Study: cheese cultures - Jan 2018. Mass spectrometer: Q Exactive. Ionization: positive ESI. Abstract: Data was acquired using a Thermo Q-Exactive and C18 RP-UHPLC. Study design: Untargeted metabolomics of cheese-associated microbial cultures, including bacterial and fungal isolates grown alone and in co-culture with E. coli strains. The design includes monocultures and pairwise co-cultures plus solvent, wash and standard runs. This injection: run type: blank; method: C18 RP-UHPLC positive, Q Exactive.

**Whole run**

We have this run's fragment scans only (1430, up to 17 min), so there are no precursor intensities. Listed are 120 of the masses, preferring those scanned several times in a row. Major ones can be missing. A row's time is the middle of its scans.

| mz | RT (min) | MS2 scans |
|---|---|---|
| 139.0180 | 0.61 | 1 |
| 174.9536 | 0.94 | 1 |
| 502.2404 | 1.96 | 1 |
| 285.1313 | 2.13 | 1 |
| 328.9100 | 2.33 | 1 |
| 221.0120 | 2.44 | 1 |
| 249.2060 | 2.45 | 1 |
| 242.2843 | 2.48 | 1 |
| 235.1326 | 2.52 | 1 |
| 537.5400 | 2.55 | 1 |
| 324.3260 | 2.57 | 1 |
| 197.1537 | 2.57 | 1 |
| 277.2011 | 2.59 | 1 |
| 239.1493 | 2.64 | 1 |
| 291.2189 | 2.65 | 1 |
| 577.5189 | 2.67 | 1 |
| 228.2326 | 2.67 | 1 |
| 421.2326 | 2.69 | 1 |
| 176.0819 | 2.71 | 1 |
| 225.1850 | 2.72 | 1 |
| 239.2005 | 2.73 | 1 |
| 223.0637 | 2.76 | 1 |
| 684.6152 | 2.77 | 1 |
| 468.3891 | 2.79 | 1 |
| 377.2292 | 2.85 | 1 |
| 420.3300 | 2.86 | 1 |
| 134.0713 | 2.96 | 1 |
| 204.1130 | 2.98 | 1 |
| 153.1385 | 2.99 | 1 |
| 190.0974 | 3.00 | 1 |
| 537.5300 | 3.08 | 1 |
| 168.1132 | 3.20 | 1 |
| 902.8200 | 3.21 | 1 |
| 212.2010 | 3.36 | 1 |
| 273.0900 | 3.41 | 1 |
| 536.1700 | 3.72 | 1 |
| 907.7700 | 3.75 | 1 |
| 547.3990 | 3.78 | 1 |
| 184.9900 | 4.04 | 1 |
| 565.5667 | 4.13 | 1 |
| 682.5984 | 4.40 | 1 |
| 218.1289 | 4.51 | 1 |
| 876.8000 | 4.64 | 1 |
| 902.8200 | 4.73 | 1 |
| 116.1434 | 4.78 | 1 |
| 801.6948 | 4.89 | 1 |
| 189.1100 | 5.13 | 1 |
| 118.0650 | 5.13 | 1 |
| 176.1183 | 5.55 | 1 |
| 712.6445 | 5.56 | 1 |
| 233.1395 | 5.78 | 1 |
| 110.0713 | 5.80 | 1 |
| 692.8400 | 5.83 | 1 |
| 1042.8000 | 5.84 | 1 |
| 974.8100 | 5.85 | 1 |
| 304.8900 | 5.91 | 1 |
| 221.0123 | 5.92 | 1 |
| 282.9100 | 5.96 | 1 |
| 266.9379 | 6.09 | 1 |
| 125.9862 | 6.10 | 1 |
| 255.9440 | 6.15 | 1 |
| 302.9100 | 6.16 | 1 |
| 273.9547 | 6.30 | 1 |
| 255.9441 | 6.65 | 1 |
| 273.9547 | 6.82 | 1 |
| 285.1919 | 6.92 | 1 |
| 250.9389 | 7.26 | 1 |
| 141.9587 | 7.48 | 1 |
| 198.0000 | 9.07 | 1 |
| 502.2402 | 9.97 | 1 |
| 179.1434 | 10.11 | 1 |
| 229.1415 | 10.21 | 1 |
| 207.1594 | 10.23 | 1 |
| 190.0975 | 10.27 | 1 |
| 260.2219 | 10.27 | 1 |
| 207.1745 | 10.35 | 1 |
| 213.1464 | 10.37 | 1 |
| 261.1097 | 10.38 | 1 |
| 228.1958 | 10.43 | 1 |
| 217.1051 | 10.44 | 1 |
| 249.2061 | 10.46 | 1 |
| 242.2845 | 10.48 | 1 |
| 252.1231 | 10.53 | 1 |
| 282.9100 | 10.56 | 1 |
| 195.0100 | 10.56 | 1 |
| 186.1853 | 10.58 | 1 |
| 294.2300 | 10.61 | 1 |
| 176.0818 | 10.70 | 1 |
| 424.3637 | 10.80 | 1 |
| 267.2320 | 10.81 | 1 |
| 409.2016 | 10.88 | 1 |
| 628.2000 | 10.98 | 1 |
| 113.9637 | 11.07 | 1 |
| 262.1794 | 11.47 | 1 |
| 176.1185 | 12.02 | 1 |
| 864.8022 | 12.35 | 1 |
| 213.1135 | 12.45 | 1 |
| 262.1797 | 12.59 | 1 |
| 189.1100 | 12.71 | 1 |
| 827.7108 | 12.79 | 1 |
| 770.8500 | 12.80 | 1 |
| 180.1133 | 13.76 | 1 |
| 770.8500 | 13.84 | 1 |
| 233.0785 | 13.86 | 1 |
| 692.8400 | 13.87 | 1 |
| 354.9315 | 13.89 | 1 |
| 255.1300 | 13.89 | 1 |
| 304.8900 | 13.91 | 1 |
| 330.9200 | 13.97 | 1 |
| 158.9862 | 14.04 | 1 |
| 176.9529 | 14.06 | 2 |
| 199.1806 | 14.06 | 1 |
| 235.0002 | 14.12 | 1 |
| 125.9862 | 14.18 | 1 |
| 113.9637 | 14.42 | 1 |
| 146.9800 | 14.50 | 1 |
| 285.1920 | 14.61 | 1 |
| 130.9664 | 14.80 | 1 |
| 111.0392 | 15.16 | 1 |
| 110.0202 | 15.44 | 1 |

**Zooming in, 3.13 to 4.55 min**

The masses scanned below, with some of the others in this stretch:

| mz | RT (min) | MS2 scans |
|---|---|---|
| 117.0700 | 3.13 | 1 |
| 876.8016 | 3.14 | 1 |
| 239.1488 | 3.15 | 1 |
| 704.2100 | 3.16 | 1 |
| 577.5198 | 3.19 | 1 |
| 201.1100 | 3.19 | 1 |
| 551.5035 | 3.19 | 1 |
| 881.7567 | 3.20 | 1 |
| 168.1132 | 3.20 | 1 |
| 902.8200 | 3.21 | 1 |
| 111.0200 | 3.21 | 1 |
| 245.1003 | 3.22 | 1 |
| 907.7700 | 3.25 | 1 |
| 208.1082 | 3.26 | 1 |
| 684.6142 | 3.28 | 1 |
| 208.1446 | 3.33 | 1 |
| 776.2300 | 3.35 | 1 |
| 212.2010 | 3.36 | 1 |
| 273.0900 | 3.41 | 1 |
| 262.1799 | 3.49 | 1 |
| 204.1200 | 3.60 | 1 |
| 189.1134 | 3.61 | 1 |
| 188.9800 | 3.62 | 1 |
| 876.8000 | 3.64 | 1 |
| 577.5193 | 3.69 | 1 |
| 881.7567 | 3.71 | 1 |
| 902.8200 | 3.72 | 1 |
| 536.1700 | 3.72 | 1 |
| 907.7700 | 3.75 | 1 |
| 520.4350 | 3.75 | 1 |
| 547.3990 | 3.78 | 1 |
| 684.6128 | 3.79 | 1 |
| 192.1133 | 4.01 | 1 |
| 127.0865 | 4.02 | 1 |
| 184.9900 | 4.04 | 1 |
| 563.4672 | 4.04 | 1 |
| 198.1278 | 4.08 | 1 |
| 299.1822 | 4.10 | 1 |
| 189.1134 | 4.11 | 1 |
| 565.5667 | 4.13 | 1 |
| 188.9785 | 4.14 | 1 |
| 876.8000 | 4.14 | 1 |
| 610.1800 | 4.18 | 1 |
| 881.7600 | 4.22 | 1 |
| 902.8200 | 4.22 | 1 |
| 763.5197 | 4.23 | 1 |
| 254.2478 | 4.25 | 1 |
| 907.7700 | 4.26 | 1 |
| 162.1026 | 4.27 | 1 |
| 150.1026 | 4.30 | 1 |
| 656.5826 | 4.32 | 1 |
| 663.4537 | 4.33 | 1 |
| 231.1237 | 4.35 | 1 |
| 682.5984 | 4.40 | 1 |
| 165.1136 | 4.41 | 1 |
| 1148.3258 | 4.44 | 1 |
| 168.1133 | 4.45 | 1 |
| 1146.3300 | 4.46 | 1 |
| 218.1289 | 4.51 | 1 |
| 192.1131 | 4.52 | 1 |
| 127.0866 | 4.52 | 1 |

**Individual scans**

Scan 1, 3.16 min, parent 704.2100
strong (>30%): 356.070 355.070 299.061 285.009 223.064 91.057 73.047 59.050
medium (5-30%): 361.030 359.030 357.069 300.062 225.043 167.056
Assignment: Likely siloxane background ion.

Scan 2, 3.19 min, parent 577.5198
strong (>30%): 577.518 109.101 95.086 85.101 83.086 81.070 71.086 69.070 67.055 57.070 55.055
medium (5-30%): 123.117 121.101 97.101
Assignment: Fragment formulas: 95.086 C7H11+, 81.070 C6H9+, 57.070 C4H9+. Composition C37H69O4+; not identified further.

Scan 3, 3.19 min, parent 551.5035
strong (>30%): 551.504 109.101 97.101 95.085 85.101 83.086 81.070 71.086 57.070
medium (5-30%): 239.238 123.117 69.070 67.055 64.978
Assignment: Fragment formulas: 95.085 C7H11+, 85.101 C6H13+, 71.086 C5H11+, 57.070 C4H9+. Composition C35H67O4+; not identified further.

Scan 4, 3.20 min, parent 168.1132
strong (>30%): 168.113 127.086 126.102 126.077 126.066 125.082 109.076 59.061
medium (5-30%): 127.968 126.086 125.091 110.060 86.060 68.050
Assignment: Mass differences fit C2H2O to 126.102, C3H6 to 126.066. Fragment formulas: 127.086 C6H11N2O+, 126.102 C6H12N3+, 126.066 C5H8N3O+, 109.076 C6H9N2+, 86.060 C4H8NO+, 59.061 C2H7N2+. Composition C8H14N3O+; not identified further.

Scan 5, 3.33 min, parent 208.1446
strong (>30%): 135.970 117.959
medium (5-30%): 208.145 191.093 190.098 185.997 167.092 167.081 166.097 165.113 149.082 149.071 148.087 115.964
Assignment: Mass differences fit C3H6 to 166.097, C3H9N to 149.071. Tentative composition C11H18N3O+. The call may need more than this one scan. Much of the strong signal is not assigned to this ion.

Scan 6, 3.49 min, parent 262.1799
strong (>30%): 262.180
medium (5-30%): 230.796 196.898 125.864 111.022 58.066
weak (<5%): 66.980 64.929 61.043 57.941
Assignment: Tentative composition C16H24NO2+.

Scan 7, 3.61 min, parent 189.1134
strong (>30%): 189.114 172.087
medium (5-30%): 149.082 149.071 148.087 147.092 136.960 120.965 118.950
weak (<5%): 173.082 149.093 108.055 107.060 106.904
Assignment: Assigned product ions: 172.087 C10H10N3+, 148.087 C8H10N3+. Composition C10H13N4+; not identified further.

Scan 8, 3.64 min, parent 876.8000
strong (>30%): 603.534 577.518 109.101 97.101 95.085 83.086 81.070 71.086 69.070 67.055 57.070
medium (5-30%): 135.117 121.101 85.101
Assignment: Peaks explained: 577.518 C37H69O4+, 109.101 C8H13+, 95.085 C7H11+, 83.086 C6H11+, 81.070 C6H9+, 57.070 C4H9+. [M+NH4]+ of TG 52:2, C55H102O6 (rule-based lipid annotation).

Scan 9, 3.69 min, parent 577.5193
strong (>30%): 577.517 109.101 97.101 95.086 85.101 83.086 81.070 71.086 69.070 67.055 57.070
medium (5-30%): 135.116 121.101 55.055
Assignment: Assigned product ions: 95.086 C7H11+, 83.086 C6H11+. Composition C37H69O4+; not identified further.

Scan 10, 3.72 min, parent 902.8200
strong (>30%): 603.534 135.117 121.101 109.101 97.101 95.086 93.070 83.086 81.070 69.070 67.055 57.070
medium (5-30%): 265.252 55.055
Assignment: Fragments: 603.534 C39H71O4+, 95.086 C7H11+. triacylglycerol; TG 54:3; C57H104O6; [M+NH4]+.

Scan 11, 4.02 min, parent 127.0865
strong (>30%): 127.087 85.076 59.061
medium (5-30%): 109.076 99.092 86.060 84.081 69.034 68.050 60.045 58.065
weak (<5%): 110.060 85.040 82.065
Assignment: Fragment formulas: 86.060 C4H8NO+, 85.076 C4H9N2+, 69.034 C4H5O+, 68.050 C4H6N+, 60.045 C2H6NO+, 59.061 C2H7N2+. Composition C6H11N2O+; not identified further.

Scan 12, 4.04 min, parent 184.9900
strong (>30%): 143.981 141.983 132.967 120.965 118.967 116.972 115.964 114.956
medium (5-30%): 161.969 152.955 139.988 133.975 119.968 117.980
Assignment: Likely inorganic or metal-containing ion.

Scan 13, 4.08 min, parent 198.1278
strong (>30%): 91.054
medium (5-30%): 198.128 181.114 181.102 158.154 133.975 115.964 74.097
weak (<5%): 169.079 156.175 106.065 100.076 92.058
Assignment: Peaks explained: 181.102 C14H13+, 91.054 C7H7+. Composition C14H16N+; not identified further.

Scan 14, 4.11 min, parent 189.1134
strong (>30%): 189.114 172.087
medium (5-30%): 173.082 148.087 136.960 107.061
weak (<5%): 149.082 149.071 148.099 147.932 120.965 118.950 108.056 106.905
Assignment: Fragment formulas: 172.087 C10H10N3+, 148.087 C8H10N3+, 107.061 C6H7N2+. Composition C10H13N4+; not identified further.

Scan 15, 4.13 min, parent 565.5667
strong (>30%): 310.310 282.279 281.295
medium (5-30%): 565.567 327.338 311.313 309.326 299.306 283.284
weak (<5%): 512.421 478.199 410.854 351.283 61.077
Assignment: Fragments: 310.310 C20H40NO+, 282.279 C18H36NO+, 281.295 C18H37N2+. Likely formula C36H72N2O2 ([M+H]+, ion C36H73N2O2+). Class: Fatty Acyls.
Possible structures for C36H72N2O2 [M+H]+ (probability): N-[2-(hexadecanoylamino)ethyl]octadecanamide, CCCCCCCCCCCCCCCCCC(=O)NCCNC(=O)CCCCCCCCCCCCCCC (0.57); something else (0.43)

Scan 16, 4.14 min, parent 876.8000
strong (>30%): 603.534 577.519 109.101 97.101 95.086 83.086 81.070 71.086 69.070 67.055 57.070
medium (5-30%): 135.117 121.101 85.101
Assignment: Fragments: 577.519 C37H69O4+, 109.101 C8H13+, 95.086 C7H11+, 83.086 C6H11+, 81.070 C6H9+, 57.070 C4H9+. triacylglycerol; TG 52:2; C55H102O6; [M+NH4]+. Only the total of carbons and double bonds is known.

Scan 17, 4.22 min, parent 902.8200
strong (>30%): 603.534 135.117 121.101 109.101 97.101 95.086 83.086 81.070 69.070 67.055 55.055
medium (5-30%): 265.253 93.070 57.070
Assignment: Peaks explained: 603.534 C39H71O4+, 95.086 C7H11+, 81.070 C6H9+. Lipid: TG 54:3 (C57H104O6, [M+NH4]+).

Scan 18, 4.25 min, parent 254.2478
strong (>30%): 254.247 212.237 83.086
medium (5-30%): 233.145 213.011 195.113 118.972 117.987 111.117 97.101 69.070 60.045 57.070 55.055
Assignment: Fragments: 212.237 C14H30N+, 83.086 C6H11+. Composition C16H32NO+; not identified further.
Possible structures (probability): N-[(Z)-tetradec-9-enyl]acetamide, CCCCC=CCCCCCCCCNC(C)=O as [M+H]+ (0.09); N-(3-hydroxytetradecan-2-yl)acetamide, CCCCCCCCCCCC(O)C(C)NC(C)=O as [M+H-H2O]+ (0.09); something else (0.82)

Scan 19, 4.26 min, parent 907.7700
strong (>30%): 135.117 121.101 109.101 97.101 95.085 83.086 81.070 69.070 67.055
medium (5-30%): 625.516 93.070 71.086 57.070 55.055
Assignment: Peaks explained: 95.085 C7H11+, 81.070 C6H9+. Tentative composition C57H104NaO6+.

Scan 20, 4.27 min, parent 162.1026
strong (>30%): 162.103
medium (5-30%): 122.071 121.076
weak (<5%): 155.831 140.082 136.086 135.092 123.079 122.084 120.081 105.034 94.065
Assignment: Composition C9H12N3+; not identified further.

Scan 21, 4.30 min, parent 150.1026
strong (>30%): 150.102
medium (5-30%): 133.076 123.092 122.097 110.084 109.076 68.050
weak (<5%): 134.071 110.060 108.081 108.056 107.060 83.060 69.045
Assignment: Assigned ions: 133.076 C8H9N2+, 109.076 C6H9N2+, 68.050 C4H6N+. Composition C8H12N3+; not identified further.

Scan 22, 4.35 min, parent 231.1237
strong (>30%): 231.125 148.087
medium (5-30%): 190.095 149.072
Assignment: Tentative composition C12H15N4O+. The call may need more than this one scan.

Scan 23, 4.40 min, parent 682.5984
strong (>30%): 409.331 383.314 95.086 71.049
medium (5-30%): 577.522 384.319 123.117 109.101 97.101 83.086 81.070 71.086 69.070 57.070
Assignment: Fragment formulas: 409.331 C25H45O4+, 95.086 C7H11+, 81.070 C6H9+, 71.049 C4H7O+. Composition C41H80NO6+; not identified further.

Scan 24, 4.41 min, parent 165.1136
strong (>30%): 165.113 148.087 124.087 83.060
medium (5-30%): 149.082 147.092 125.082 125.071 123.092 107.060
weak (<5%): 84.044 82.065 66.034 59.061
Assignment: Fragment formulas: 124.087 C6H10N3+, 83.060 C4H7N2+. Composition C8H13N4+; not identified further.

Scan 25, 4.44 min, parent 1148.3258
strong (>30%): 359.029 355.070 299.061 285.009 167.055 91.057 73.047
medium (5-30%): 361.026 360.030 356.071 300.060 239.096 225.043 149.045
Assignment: Likely siloxane background ion.

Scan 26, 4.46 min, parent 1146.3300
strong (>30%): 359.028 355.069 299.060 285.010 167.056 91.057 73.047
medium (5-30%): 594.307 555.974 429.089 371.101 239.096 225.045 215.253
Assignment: Likely siloxane background ion.

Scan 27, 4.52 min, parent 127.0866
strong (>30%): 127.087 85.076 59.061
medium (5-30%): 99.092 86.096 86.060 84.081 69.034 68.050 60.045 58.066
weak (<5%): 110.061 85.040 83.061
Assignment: Assigned product ions: 86.060 C4H8NO+, 85.076 C4H9N2+, 69.034 C4H5O+, 59.061 C2H7N2+. Composition C6H11N2O+; not identified further.

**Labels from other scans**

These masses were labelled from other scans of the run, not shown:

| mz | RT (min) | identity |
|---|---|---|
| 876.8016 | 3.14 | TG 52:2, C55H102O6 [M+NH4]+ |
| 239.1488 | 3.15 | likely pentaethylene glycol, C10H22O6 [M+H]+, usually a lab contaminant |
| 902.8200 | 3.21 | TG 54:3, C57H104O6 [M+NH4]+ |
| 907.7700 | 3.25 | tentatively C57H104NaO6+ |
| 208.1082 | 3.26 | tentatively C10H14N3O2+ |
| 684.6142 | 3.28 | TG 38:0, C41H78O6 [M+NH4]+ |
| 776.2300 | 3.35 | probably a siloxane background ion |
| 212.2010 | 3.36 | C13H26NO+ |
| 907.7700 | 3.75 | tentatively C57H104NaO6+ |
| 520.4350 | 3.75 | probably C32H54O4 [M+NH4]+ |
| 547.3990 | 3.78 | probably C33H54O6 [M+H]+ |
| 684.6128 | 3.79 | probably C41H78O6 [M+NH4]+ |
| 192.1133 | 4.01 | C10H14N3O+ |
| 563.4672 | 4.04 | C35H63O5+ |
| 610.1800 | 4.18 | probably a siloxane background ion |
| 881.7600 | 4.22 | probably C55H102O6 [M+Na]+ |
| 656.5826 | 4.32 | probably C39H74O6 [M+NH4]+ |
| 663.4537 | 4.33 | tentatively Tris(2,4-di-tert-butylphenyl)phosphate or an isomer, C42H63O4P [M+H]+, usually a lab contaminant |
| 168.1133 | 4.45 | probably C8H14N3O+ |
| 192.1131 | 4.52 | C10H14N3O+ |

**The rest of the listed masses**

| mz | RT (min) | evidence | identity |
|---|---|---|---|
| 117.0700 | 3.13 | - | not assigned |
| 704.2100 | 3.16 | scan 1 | probably a siloxane background ion |
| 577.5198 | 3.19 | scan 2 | C37H69O4+ |
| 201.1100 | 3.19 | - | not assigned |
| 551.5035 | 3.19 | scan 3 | C35H67O4+ |
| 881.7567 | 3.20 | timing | probably [M+Na]+ of the molecule that gives 876.8016 (TG 52:2) |
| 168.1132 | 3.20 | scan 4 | C8H14N3O+ |
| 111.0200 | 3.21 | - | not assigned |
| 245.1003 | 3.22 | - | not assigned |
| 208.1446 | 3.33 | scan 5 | tentatively C11H18N3O+ (the spectrum may be mixed) |
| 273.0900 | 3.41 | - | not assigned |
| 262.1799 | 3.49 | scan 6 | tentatively C16H24NO2+ |
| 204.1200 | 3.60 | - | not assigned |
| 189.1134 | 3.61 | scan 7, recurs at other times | C10H13N4+ (perhaps background, or a peak's tail) |
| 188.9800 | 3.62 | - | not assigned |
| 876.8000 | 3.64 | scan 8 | TG 52:2, C55H102O6 [M+NH4]+ |
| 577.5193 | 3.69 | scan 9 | C37H69O4+ |
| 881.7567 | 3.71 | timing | probably [M+Na]+ of the molecule that gives 876.8000 (TG 52:2) |
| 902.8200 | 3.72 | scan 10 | TG 54:3, C57H104O6 [M+NH4]+ |
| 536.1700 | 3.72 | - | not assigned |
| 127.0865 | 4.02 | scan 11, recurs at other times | C6H11N2O+ (perhaps background, or a peak's tail) |
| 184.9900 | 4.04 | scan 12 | probably an inorganic or metal-containing ion |
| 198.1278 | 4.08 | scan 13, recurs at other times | C14H16N+ (perhaps background, or a peak's tail) |
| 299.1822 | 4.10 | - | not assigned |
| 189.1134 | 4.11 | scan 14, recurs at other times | C10H13N4+ (perhaps background, or a peak's tail) |
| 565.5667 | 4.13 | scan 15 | probably C36H72N2O2 [M+H]+ |
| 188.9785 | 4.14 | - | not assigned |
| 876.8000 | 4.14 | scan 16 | TG 52:2, C55H102O6 [M+NH4]+ |
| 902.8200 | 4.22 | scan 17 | TG 54:3, C57H104O6 [M+NH4]+ |
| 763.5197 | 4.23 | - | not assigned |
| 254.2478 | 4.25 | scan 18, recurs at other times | C16H32NO+ (perhaps background, or a peak's tail) |
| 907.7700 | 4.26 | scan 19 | tentatively C57H104NaO6+ |
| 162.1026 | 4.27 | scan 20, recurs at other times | C9H12N3+ (perhaps background, or a peak's tail) |
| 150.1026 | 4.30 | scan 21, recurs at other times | C8H12N3+ (perhaps background, or a peak's tail) |
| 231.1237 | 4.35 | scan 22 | tentatively C12H15N4O+ |
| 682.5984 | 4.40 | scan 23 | C41H80NO6+ |
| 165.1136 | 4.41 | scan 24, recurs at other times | C8H13N4+ (perhaps background, or a peak's tail) |
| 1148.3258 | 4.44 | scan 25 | probably a siloxane background ion |
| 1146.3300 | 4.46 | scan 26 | probably a siloxane background ion |
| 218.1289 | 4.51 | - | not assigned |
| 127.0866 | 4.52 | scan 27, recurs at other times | C6H11N2O+ (perhaps background, or a peak's tail) |

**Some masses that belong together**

- At 3.14 min, 2 masses probably come from one molecule, TG 52:2 (C55H102O6): 876.8016 [M+NH4]+ and 881.7567 [M+Na]+.
- At 3.64 min, 2 masses probably come from one molecule, TG 52:2 (C55H102O6): 876.8000 [M+NH4]+ and 881.7567 [M+Na]+.